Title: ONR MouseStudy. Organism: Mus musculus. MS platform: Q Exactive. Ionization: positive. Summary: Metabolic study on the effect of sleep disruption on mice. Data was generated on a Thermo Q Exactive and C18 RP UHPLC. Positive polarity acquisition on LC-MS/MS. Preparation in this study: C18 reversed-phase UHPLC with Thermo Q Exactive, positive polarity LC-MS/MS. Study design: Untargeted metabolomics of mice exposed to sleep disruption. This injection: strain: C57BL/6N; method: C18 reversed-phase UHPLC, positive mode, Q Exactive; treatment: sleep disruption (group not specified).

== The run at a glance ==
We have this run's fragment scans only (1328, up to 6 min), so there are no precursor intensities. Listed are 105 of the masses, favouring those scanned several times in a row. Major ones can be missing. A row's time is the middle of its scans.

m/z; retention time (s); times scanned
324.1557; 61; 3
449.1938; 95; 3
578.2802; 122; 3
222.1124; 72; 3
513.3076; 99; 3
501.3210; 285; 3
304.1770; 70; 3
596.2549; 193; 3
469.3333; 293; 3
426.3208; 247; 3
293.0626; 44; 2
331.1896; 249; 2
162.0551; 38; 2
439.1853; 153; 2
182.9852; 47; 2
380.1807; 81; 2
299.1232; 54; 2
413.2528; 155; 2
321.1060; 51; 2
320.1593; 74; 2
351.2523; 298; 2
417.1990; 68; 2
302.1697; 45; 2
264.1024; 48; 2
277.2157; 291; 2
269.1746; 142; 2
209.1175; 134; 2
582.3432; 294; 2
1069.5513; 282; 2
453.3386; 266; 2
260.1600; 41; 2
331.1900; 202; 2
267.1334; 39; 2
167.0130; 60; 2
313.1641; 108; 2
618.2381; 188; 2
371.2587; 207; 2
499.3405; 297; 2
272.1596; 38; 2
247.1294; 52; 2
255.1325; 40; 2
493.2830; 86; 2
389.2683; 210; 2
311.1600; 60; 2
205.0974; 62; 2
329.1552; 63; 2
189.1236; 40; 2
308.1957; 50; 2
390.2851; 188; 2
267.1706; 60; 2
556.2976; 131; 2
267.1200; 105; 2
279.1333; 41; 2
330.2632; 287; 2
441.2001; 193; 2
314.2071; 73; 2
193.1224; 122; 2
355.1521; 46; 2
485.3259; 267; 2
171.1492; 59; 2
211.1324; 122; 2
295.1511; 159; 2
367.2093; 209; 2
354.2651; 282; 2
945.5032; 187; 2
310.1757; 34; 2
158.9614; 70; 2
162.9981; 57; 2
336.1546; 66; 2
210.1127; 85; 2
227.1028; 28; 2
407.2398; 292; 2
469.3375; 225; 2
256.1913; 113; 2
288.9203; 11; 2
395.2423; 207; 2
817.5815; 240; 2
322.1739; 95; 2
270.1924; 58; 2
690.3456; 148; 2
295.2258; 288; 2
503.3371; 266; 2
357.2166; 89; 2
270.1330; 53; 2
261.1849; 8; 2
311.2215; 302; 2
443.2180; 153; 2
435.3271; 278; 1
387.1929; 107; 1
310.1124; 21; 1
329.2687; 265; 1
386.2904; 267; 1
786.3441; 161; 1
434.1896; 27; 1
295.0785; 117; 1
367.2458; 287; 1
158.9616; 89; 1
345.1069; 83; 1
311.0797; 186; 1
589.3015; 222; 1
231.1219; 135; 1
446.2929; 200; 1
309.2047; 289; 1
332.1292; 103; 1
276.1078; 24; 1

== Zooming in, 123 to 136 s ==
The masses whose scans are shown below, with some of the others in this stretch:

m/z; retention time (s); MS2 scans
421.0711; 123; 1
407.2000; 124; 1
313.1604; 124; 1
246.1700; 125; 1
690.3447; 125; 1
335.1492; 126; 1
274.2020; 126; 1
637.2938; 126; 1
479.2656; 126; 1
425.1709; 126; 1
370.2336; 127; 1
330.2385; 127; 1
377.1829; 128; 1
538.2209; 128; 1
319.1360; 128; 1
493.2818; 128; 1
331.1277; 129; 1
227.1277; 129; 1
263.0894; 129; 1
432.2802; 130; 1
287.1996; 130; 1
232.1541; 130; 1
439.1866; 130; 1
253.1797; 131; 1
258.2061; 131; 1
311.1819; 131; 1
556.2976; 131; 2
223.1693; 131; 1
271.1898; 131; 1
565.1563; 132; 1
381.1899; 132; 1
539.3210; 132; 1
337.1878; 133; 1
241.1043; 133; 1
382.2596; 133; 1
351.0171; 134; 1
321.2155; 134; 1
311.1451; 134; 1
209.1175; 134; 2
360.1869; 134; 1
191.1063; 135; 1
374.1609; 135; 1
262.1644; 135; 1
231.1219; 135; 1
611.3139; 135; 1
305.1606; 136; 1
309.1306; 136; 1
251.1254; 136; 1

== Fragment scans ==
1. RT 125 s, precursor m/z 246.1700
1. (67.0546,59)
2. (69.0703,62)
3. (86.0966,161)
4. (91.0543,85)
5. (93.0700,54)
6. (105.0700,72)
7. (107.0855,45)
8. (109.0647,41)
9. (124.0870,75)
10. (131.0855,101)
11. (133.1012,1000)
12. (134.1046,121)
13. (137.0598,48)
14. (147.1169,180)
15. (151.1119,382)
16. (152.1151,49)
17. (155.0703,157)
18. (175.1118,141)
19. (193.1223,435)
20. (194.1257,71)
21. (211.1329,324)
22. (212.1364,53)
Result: C12H24NO4+; most likely C12H20O4 as [M+NH4]+. No structure assigned. (p = 0.99).
Peaks: 67.0546 C5H7+; 69.0703 C5H9+; 91.0543 C7H7+; 93.0700 C7H9+; 105.0700 C8H9+; 107.0855 C8H11+; 109.0647 C7H9O+; 131.0855 C10H11+; 133.1012 C10H13+; 147.1169 C11H15+; 151.1119 C10H15O+; 175.1118 C12H15O+; 193.1223 C12H17O2+ (2 H2O + NH3 lost); 211.1329 C12H19O3+ (H2O + NH3 lost)
Ranked candidates for C12H20O4 [M+NH4]+: 11-hydroxy-9,10-dihydrojasmonic acid, CC(O)CCCC1C(=O)CCC1CC(=O)O (0.19); 12-hydroxy-9,10-dihydrojasmonic acid, O=C(O)CC1CCC(=O)C1CCCCCO (0.03); not listed (0.78)

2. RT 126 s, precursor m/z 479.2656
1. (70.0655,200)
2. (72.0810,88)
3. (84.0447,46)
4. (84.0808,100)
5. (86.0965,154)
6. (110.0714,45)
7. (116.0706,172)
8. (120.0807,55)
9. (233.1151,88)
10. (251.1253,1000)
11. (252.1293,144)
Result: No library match. Formula: undetermined. Small ions: 120.0807 C8H10N+, 116.0706 C5H10NO2+, 86.0965 C5H12N+, 84.0808 C5H10N+, 72.0810 C4H10N+, 70.0655 C4H8N+. Possible markers: 86.0965 (leucine or isoleucine immonium), 70.0655 (proline immonium).

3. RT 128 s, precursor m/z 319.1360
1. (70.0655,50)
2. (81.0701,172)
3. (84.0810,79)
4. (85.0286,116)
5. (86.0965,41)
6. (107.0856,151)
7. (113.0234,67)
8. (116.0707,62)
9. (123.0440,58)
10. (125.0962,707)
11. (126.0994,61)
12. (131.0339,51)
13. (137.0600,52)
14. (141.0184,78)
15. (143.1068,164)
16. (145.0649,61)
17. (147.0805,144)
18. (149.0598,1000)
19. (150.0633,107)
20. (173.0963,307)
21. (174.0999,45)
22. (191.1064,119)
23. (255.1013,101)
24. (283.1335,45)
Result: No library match. Formula: undetermined. Small ions: 116.0707 C5H10NO2+, 113.0234 C5H5O3+, 107.0856 C8H11+, 85.0286 C4H5O2+, 84.0810 C5H10N+, 81.0701 C6H9+.

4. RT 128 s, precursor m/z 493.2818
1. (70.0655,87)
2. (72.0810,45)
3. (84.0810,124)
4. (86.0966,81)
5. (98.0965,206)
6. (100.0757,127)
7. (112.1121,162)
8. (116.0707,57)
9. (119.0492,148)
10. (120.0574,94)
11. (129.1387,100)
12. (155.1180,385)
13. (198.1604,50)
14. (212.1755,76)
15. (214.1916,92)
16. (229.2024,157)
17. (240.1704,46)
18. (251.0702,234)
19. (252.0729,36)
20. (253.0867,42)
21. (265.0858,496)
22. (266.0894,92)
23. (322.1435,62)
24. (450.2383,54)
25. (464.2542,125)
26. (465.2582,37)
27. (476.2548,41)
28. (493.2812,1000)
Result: [M+H]+ of C28H36N4O4; a weak lead is O=C1C2c3cc(ccc3OC2c2ccc(O)cc2)C2CC(O)=NCCCN1CCCCNCCCN2 or something close to it. (p = 0.51).
Peaks: 70.0655 C4H8N+; 72.0810 C4H10N+; 84.0810 C5H10N+; 86.0966 C5H12N+; 98.0965 C6H12N+; 100.0757 C5H10NO+; 112.1121 C7H14N+; 116.0707 C5H10NO2+; 119.0492 C8H7O+; 120.0574 C8H8O+•; 129.1387 C7H17N2+; 155.1180 C8H15N2O+; 198.1604 C10H20N3O+; 212.1755 C11H22N3O+; 214.1916 C11H24N3O+; 229.2024 C11H25N4O+; 240.1704 C12H22N3O2+; 251.0702 C16H11O3+; 253.0867 C16H13O3+; 265.0858 C17H13O3+; 322.1435 C20H20NO3+; 450.2383 C26H32N3O4+ (C2H5N lost); 464.2542 C27H34N3O4+ (CH3N lost); 476.2548 C28H34N3O4+ (NH3 lost); 493.2812 precursor
Ranked candidates for C28H36N4O4 [M+H]+: O=C1C2c3cc(ccc3OC2c2ccc(O)cc2)C2CC(O)=NCCCN1CCCCNCCCN2 (0.35); O=C1CC2NCCCNCCCCN(CCCN1)C(=O)C=Cc1ccc(O)c(c1)Oc1ccc2cc1 (0.12); O=C1CC2NCCCNCCCCN(CCCN1)C(=O)C1c3c(cccc32)OC1c1ccc(O)cc1 (0.11); O=C1CC2NCCCCNCCCN(CCCN1)C(=O)C1c3cc2ccc3OC1c1ccc(O)cc1 (0.06); not listed (0.36)

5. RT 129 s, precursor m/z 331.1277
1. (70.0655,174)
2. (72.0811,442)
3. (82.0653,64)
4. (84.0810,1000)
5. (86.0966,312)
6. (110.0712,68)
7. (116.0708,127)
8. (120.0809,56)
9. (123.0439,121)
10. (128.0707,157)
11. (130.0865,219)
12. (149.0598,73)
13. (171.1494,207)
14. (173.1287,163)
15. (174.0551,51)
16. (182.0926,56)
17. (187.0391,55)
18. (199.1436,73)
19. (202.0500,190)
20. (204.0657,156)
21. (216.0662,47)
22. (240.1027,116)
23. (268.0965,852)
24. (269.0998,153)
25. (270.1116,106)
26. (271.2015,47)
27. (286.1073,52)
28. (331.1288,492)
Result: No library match. Candidate ion formulas, none certain: C17H19N2O5+ 0.79. The first would be C17H18N2O5 as [M+H]+. Assuming C17H19N2O5+: assigned product ions: 286.1073 C16H16NO4+, 270.1116 C16H16NO3+, 268.0965 C16H14NO3+, 240.1027 C15H14NO2+, 216.0662 C12H10NO3+, 204.0657 C11H10NO3+, 202.0500 C11H8NO3+, 187.0391 C11H7O3+, 174.0551 C10H8NO2+, 149.0598 C9H9O2+, 130.0865 C6H12NO2+, 128.0707 C6H10NO2+, 123.0439 C7H7O2+, 120.0809 C8H10N+, 116.0708 C5H10NO2+, 86.0966 C5H12N+, 84.0810 C5H10N+, 82.0653 C5H8N+, 72.0811 C4H10N+, 70.0655 C4H8N+.

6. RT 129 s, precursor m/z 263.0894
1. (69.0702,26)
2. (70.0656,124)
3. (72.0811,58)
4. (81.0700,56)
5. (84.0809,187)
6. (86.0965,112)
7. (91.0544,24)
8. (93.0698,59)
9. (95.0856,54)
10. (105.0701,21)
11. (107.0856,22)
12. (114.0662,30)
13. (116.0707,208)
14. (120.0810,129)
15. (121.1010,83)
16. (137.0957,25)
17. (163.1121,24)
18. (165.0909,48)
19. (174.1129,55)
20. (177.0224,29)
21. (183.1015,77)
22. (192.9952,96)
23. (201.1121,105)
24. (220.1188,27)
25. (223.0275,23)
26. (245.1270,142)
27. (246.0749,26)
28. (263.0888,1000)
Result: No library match. Formula: undetermined. Small ions: 121.1010 C9H13+, 120.0810 C8H10N+, 116.0707 C5H10NO2+, 107.0856 C8H11+, 105.0701 C8H9+, 95.0856 C7H11+, 93.0698 C7H9+, 91.0544 C7H7+, 86.0965 C5H12N+, 84.0809 C5H10N+, 81.0700 C6H9+, 72.0811 C4H10N+, 70.0656 C4H8N+, 69.0702 C5H9+. Possible markers: 120.0810 (phenylalanine immonium), 86.0965 (leucine or isoleucine immonium), 84.0809 (lysine or pipecolate immonium).

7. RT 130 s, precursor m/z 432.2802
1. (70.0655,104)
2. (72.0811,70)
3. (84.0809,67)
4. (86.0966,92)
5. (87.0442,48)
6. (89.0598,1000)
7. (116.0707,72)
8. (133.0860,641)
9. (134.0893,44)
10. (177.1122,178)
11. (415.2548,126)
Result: Likely Nonaethylene glycol, OCCOCCOCCOCCOCCOCCOCCOCCOCCO (C18H38O10, [M+NH4]+). (p = 0.86). Class: Organooxygen compounds.
Peaks: 87.0442 C4H7O2+; 89.0598 C4H9O2+; 133.0860 C6H13O3+; 177.1122 C8H17O4+; 415.2548 C18H39O10+ (NH3 lost)
Ranked candidates for C18H38O10 [M+NH4]+: Nonaethylene glycol, OCCOCCOCCOCCOCCOCCOCCOCCOCCO (0.86); not listed (0.14)

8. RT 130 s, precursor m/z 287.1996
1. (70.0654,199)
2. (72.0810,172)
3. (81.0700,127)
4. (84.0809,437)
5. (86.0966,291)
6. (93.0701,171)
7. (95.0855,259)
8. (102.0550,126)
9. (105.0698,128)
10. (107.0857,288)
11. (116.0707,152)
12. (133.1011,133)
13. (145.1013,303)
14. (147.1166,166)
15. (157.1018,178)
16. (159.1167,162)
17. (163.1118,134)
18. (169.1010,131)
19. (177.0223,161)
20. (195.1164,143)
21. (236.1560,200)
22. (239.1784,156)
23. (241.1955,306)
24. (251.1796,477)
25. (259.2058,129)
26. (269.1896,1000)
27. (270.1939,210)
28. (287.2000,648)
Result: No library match. Formula: undetermined. Losses from the precursor: H2O to 269.1896, CO to 259.2058, 2 H2O to 251.1796, CH2O2 to 241.1955. Small ions: 169.1010 C13H13+, 159.1167 C12H15+, 157.1018 C12H13+, 147.1166 C11H15+, 145.1013 C11H13+, 133.1011 C10H13+, 107.0857 C8H11+, 105.0698 C8H9+, 95.0855 C7H11+, 93.0701 C7H9+, 86.0966 C5H12N+, 84.0809 C5H10N+, 81.0700 C6H9+, 72.0810 C4H10N+, 70.0654 C4H8N+. Possible markers: 86.0966 (leucine or isoleucine immonium), 84.0809 (lysine or pipecolate immonium), 70.0654 (proline immonium).

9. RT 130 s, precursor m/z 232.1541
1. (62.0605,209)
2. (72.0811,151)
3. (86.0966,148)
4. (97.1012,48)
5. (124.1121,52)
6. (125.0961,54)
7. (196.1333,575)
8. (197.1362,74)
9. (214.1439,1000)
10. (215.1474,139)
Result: Ion formula C11H22NO4+; adduct and structure open. (p = 1.00). Class: Hydroxy acids and derivatives.
Peaks: 62.0605 C2H8NO+; 72.0811 C4H10N+; 86.0966 C5H12N+; 97.1012 C7H13+; 124.1121 C8H14N+; 125.0961 C8H13O+; 196.1333 C11H18NO2+ (2 H2O lost); 214.1439 C11H20NO3+ (H2O lost)

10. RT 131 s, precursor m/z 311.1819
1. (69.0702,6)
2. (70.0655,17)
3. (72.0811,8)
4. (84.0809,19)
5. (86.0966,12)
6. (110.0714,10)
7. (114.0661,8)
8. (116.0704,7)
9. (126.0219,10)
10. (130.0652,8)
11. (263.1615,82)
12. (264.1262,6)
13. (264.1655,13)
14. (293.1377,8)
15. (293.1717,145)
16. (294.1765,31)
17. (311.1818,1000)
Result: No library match. Candidate ion formulas, none certain: C12H27N2O7+ 0.71. The first would be C12H26N2O7 as [M+H]+. Assuming C12H27N2O7+: peaks explained: 293.1717 C12H25N2O6+, 263.1615 C11H23N2O5+, 130.0652 C9H8N+, 116.0704 C5H10NO2+, 86.0966 C5H12N+, 84.0809 C5H10N+, 72.0811 C4H10N+, 70.0655 C4H8N+, 69.0702 C5H9+. Losses from the precursor: H2O to 293.1717.

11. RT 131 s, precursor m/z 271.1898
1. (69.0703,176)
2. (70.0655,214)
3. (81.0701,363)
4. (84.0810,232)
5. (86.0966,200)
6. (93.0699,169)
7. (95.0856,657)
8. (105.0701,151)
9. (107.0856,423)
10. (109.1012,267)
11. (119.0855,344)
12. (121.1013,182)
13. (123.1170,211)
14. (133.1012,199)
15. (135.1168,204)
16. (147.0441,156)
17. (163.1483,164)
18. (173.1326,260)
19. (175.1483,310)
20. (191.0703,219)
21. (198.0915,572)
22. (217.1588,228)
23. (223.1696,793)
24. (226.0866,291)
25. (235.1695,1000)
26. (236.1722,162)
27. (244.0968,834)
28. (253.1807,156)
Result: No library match. Formula: undetermined. Losses from the precursor: H2O to 253.1807, 2 H2O to 235.1695, 3 H2O to 217.1588. Small ions: 163.1483 C12H19+, 135.1168 C10H15+, 123.1170 C9H15+, 121.1013 C9H13+, 109.1012 C8H13+, 107.0856 C8H11+, 95.0856 C7H11+, 93.0699 C7H9+, 86.0966 C5H12N+, 84.0810 C5H10N+, 81.0701 C6H9+, 70.0655 C4H8N+, 69.0703 C5H9+. Possible markers: 86.0966 (leucine or isoleucine immonium), 84.0810 (lysine or pipecolate immonium), 70.0655 (proline immonium).

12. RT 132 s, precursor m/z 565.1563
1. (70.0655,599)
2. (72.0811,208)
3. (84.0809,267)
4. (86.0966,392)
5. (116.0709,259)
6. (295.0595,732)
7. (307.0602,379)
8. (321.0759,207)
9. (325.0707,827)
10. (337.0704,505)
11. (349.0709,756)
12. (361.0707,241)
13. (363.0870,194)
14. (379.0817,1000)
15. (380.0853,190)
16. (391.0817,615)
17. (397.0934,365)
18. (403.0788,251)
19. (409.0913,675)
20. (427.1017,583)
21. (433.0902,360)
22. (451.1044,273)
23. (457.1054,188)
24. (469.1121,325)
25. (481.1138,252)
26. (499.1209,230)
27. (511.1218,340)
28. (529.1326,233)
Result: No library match. Candidate ion formulas, none certain: C27H25N4O10+ 0.14. Small ions: 116.0709 C5H10NO2+, 86.0966 C5H12N+, 84.0809 C5H10N+, 72.0811 C4H10N+, 70.0655 C4H8N+. Possible markers: 86.0966 (leucine or isoleucine immonium), 84.0809 (lysine or pipecolate immonium), 70.0655 (proline immonium).

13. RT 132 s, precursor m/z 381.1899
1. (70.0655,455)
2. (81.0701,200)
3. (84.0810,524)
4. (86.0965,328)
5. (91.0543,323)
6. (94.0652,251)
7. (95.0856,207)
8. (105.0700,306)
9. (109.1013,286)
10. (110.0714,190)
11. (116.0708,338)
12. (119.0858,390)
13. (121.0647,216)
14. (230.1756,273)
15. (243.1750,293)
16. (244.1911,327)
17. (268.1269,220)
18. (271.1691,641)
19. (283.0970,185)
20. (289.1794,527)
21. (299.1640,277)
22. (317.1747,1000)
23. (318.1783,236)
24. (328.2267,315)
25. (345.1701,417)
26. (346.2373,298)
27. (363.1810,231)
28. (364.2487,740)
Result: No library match. Formula: undetermined. Losses from the precursor: H2O to 363.1810, 2 H2O to 345.1701, CH2O2 + H2O to 317.1747. Small ions: 119.0858 C9H11+, 116.0708 C5H10NO2+, 109.1013 C8H13+, 105.0700 C8H9+, 95.0856 C7H11+, 94.0652 C6H8N+, 91.0543 C7H7+, 86.0965 C5H12N+, 84.0810 C5H10N+, 81.0701 C6H9+, 70.0655 C4H8N+. Possible markers: 91.0543 (benzyl or tropylium), 86.0965 (leucine or isoleucine immonium), 84.0810 (lysine or pipecolate immonium).

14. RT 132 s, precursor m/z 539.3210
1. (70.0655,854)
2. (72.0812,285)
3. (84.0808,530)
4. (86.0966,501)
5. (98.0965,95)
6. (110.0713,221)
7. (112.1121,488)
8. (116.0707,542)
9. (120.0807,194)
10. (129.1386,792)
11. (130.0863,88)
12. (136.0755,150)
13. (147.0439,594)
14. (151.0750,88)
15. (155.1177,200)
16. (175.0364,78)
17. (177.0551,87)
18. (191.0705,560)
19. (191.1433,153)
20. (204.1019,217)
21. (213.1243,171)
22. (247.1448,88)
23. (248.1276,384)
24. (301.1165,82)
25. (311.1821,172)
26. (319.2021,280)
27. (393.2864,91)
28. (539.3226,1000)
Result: C30H43N4O5+; most likely C30H42N4O5 as [M+H]+. No structure assigned. (p = 0.90).
Peaks: 70.0655 C4H8N+; 72.0812 C4H10N+; 84.0808 C5H10N+; 86.0966 C5H12N+; 98.0965 C6H12N+; 110.0713 C5H8N3+; 112.1121 C7H14N+; 116.0707 C5H10NO2+; 120.0807 C8H10N+; 129.1386 C7H17N2+; 130.0863 C6H12NO2+; 136.0755 C8H10NO+; 147.0439 C9H7O2+; 151.0750 C9H11O2+; 155.1177 C8H15N2O+; 177.0551 C10H9O3+; 191.0705 C11H11O3+; 191.1433 C13H19O+; 204.1019 C12H14NO2+; 213.1243 C10H17N2O3+; 247.1448 C14H19N2O2+; 248.1276 C14H18NO3+; 301.1165 C16H17N2O4+; 311.1821 C15H25N3O4+•; 319.2021 C18H27N2O3+; 393.2864 C21H37N4O3+; 539.3226 precursor

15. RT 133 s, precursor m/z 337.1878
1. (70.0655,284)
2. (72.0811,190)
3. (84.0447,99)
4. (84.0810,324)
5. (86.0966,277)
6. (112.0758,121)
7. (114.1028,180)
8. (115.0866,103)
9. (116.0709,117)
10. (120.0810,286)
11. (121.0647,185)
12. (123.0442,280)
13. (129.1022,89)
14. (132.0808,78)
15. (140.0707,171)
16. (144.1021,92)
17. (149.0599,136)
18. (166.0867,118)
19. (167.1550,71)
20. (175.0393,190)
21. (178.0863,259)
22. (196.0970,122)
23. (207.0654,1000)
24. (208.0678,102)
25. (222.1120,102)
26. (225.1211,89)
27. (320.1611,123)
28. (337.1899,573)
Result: Likely Sinapoylagmatine, COc1cc(C=CC(=O)NCCCCN=C(N)N)cc(OC)c1O or a close isomer (C16H24N4O4, [M+H]+). (p = 0.74).
Peaks: 70.0655 C4H8N+; 72.0811 C4H10N+; 84.0447 C4H6NO+; 84.0810 C5H10N+; 86.0966 C5H12N+; 112.0758 C6H10NO+; 114.1028 C5H12N3+; 115.0866 C5H11N2O+; 116.0709 C5H10NO2+; 120.0810 C8H10N+; 121.0647 C8H9O+; 123.0442 C7H7O2+; 129.1022 C6H13N2O+; 132.0808 C9H10N+; 140.0707 C7H10NO2+; 144.1021 C7H14NO2+; 149.0599 C9H9O2+; 166.0867 C9H12NO2+; 167.1550 C10H19N2+; 175.0393 C10H7O3+; 178.0863 C10H12NO2+; 196.0970 C10H14NO3+; 207.0654 C11H11O4+; 222.1120 C12H16NO3+; 320.1611 C16H22N3O4+ (NH3 lost); 337.1899 precursor
Ranked candidates for C16H24N4O4 [M+H]+: Sinapoylagmatine, COc1cc(C=CC(=O)NCCCCN=C(N)N)cc(OC)c1O (0.20); not listed (0.80)

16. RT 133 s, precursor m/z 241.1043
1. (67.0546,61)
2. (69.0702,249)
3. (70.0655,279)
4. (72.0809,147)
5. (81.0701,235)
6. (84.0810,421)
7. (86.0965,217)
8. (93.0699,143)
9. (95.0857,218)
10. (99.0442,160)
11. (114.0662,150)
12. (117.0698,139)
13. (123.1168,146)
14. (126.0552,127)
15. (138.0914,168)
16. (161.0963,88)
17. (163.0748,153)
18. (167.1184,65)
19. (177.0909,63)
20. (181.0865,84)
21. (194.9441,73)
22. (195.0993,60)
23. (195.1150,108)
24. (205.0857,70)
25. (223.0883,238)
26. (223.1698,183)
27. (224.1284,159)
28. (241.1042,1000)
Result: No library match. Formula: undetermined. Losses from the precursor: CH2O2 to 195.0993. Small ions: 117.0698 C9H9+, 95.0857 C7H11+, 86.0965 C5H12N+, 84.0810 C5H10N+, 81.0701 C6H9+, 72.0809 C4H10N+, 69.0702 C5H9+, 67.0546 C5H7+. Possible markers: 86.0965 (leucine or isoleucine immonium), 84.0810 (lysine or pipecolate immonium).

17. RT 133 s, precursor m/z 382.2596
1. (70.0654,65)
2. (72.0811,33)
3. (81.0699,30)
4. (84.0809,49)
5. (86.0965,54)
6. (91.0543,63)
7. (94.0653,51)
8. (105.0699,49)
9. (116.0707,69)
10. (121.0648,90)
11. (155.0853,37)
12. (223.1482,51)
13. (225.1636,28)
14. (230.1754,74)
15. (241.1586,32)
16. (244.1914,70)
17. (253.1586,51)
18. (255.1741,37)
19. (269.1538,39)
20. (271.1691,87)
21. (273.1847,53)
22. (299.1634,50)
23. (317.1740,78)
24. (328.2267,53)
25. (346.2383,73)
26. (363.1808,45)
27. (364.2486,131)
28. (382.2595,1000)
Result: C21H36NO5+; most likely C21H35NO5 as [M+H]+. No structure assigned. This scan alone may not settle the call. (p = 0.83).
Peaks: 70.0654 C4H8N+; 72.0811 C4H10N+; 81.0699 C6H9+; 84.0809 C5H10N+; 86.0965 C5H12N+; 91.0543 C7H7+; 94.0653 C6H8N+; 105.0699 C8H9+; 116.0707 C5H10NO2+; 121.0648 C8H9O+; 155.0853 C12H11+; 230.1754 C12H24NO3+; 244.1914 C13H26NO3+; 253.1586 C18H21O+; 255.1741 C18H23O+; 269.1538 C18H21O2+; 271.1691 C18H23O2+; 273.1847 C18H25O2+; 328.2267 C21H30NO2+ (3 H2O lost); 346.2383 C21H32NO3+ (2 H2O lost); 364.2486 C21H34NO4+ (H2O lost); 382.2595 precursor

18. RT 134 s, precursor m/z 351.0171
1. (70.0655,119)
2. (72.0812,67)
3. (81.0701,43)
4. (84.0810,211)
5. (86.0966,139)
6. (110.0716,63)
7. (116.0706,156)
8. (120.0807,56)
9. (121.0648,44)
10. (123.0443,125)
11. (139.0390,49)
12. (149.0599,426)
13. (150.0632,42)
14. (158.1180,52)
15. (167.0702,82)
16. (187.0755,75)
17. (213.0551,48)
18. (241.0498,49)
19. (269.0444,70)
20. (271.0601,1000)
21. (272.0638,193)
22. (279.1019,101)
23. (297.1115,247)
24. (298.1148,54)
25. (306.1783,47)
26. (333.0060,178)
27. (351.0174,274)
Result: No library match. Formula: undetermined. Losses from the precursor: H2O to 333.0060, SO3 to 271.0601. Small ions: 120.0807 C8H10N+, 116.0706 C5H10NO2+, 86.0966 C5H12N+, 84.0810 C5H10N+, 72.0812 C4H10N+, 70.0655 C4H8N+. Possible markers: 84.0810 (lysine or pipecolate immonium).

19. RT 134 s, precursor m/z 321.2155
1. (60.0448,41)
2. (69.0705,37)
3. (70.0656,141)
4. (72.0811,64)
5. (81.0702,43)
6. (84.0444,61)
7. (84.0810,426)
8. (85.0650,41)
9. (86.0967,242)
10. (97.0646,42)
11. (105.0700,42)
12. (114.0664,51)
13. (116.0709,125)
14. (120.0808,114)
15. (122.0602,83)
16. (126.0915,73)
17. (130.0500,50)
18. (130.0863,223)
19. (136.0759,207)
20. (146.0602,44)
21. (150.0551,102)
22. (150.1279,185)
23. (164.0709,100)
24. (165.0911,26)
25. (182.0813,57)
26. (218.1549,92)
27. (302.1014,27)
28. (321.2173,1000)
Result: Tentative composition C18H29N2O3+. (p = 0.74).
Peaks: 60.0448 C2H6NO+; 69.0705 C5H9+; 70.0656 C4H8N+; 72.0811 C4H10N+; 81.0702 C6H9+; 84.0444 C4H6NO+; 84.0810 C5H10N+; 85.0650 C5H9O+; 86.0967 C5H12N+; 97.0646 C6H9O+; 105.0700 C8H9+; 116.0709 C5H10NO2+; 120.0808 C8H10N+; 122.0602 C7H8NO+; 126.0915 C7H12NO+; 130.0500 C5H8NO3+; 130.0863 C6H12NO2+; 136.0759 C8H10NO+; 146.0602 C9H8NO+; 150.0551 C8H8NO2+; 150.1279 C10H16N+; 164.0709 C9H10NO2+; 165.0911 C10H13O2+; 182.0813 C9H12NO3+; 218.1549 C14H20NO+; 321.2173 precursor

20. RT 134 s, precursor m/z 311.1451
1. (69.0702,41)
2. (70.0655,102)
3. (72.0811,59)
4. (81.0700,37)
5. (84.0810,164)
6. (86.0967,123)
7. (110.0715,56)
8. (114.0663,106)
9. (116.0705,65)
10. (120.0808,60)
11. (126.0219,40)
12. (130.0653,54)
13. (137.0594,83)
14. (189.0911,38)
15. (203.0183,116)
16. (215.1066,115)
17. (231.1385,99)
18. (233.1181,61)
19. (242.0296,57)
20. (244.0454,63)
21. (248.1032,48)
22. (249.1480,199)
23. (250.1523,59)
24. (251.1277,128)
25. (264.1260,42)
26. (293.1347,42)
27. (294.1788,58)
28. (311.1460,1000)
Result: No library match. Formula: undetermined. Losses from the precursor: H2O to 293.1347. Small ions: 116.0705 C5H10NO2+, 86.0967 C5H12N+, 84.0810 C5H10N+, 81.0700 C6H9+, 72.0811 C4H10N+, 70.0655 C4H8N+, 69.0702 C5H9+. Possible markers: 86.0967 (leucine or isoleucine immonium), 84.0810 (lysine or pipecolate immonium), 70.0655 (proline immonium).

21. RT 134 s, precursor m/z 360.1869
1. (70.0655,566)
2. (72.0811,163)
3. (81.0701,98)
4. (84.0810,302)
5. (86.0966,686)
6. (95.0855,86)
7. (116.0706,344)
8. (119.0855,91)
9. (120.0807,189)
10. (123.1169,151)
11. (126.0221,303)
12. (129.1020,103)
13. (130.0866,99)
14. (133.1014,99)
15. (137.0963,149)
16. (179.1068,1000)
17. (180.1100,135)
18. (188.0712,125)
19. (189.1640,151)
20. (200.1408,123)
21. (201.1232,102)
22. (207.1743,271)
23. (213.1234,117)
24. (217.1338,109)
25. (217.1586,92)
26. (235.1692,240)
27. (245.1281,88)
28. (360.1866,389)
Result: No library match. Formula: undetermined. Small ions: 133.1014 C10H13+, 123.1169 C9H15+, 120.0807 C8H10N+, 119.0855 C9H11+, 116.0706 C5H10NO2+, 95.0855 C7H11+, 86.0966 C5H12N+, 84.0810 C5H10N+, 81.0701 C6H9+, 72.0811 C4H10N+, 70.0655 C4H8N+. Possible markers: 120.0807 (phenylalanine immonium), 86.0966 (leucine or isoleucine immonium), 84.0810 (lysine or pipecolate immonium).

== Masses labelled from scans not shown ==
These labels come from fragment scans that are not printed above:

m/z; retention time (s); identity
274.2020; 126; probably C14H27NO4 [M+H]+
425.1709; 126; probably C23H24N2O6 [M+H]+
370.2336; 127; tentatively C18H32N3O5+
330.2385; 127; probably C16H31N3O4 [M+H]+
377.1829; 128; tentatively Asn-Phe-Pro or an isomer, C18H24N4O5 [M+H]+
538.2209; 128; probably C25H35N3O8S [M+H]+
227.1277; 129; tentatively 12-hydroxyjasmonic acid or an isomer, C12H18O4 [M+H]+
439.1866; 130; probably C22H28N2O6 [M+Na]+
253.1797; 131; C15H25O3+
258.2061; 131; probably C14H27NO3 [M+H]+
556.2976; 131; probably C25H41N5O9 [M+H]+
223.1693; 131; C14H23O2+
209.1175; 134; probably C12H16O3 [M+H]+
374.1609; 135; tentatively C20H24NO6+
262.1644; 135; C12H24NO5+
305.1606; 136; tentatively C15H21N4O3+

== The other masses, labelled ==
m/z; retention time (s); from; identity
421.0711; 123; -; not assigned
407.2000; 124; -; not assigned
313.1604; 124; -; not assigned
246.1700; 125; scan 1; probably C12H20O4 [M+NH4]+
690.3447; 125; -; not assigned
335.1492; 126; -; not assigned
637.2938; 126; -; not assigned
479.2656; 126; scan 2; not assigned
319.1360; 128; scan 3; not assigned
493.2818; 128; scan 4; tentatively O=C1C2c3cc(ccc3OC2c2ccc(O)cc2)C2CC(O)=NCCCN1CCCCNCCCN2 or an isomer, C28H36N4O4 [M+H]+
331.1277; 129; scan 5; not assigned
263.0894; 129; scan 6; not assigned
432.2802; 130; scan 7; likely Nonaethylene glycol, C18H38O10 [M+NH4]+, usually a lab contaminant
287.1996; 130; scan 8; not assigned
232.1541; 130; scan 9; C11H22NO4+
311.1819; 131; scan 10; not assigned
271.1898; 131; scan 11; not assigned
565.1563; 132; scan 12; not assigned
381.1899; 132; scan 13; not assigned
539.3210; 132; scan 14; probably C30H42N4O5 [M+H]+
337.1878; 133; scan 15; likely Sinapoylagmatine or an isomer, C16H24N4O4 [M+H]+
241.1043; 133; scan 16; not assigned
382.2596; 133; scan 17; probably C21H35NO5 [M+H]+
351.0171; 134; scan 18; not assigned
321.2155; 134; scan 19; tentatively C18H29N2O3+
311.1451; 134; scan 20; not assigned
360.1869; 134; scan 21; not assigned
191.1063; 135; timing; probably [M+H-H2O]+ of the molecule that gives 209.1175 (C12H16O3)
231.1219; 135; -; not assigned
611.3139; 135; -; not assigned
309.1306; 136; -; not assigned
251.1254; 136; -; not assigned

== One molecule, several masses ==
- At 134 s, 2 masses probably come from one molecule, C12H16O3: 209.1175 [M+H]+ and 191.1063 [M+H-H2O]+.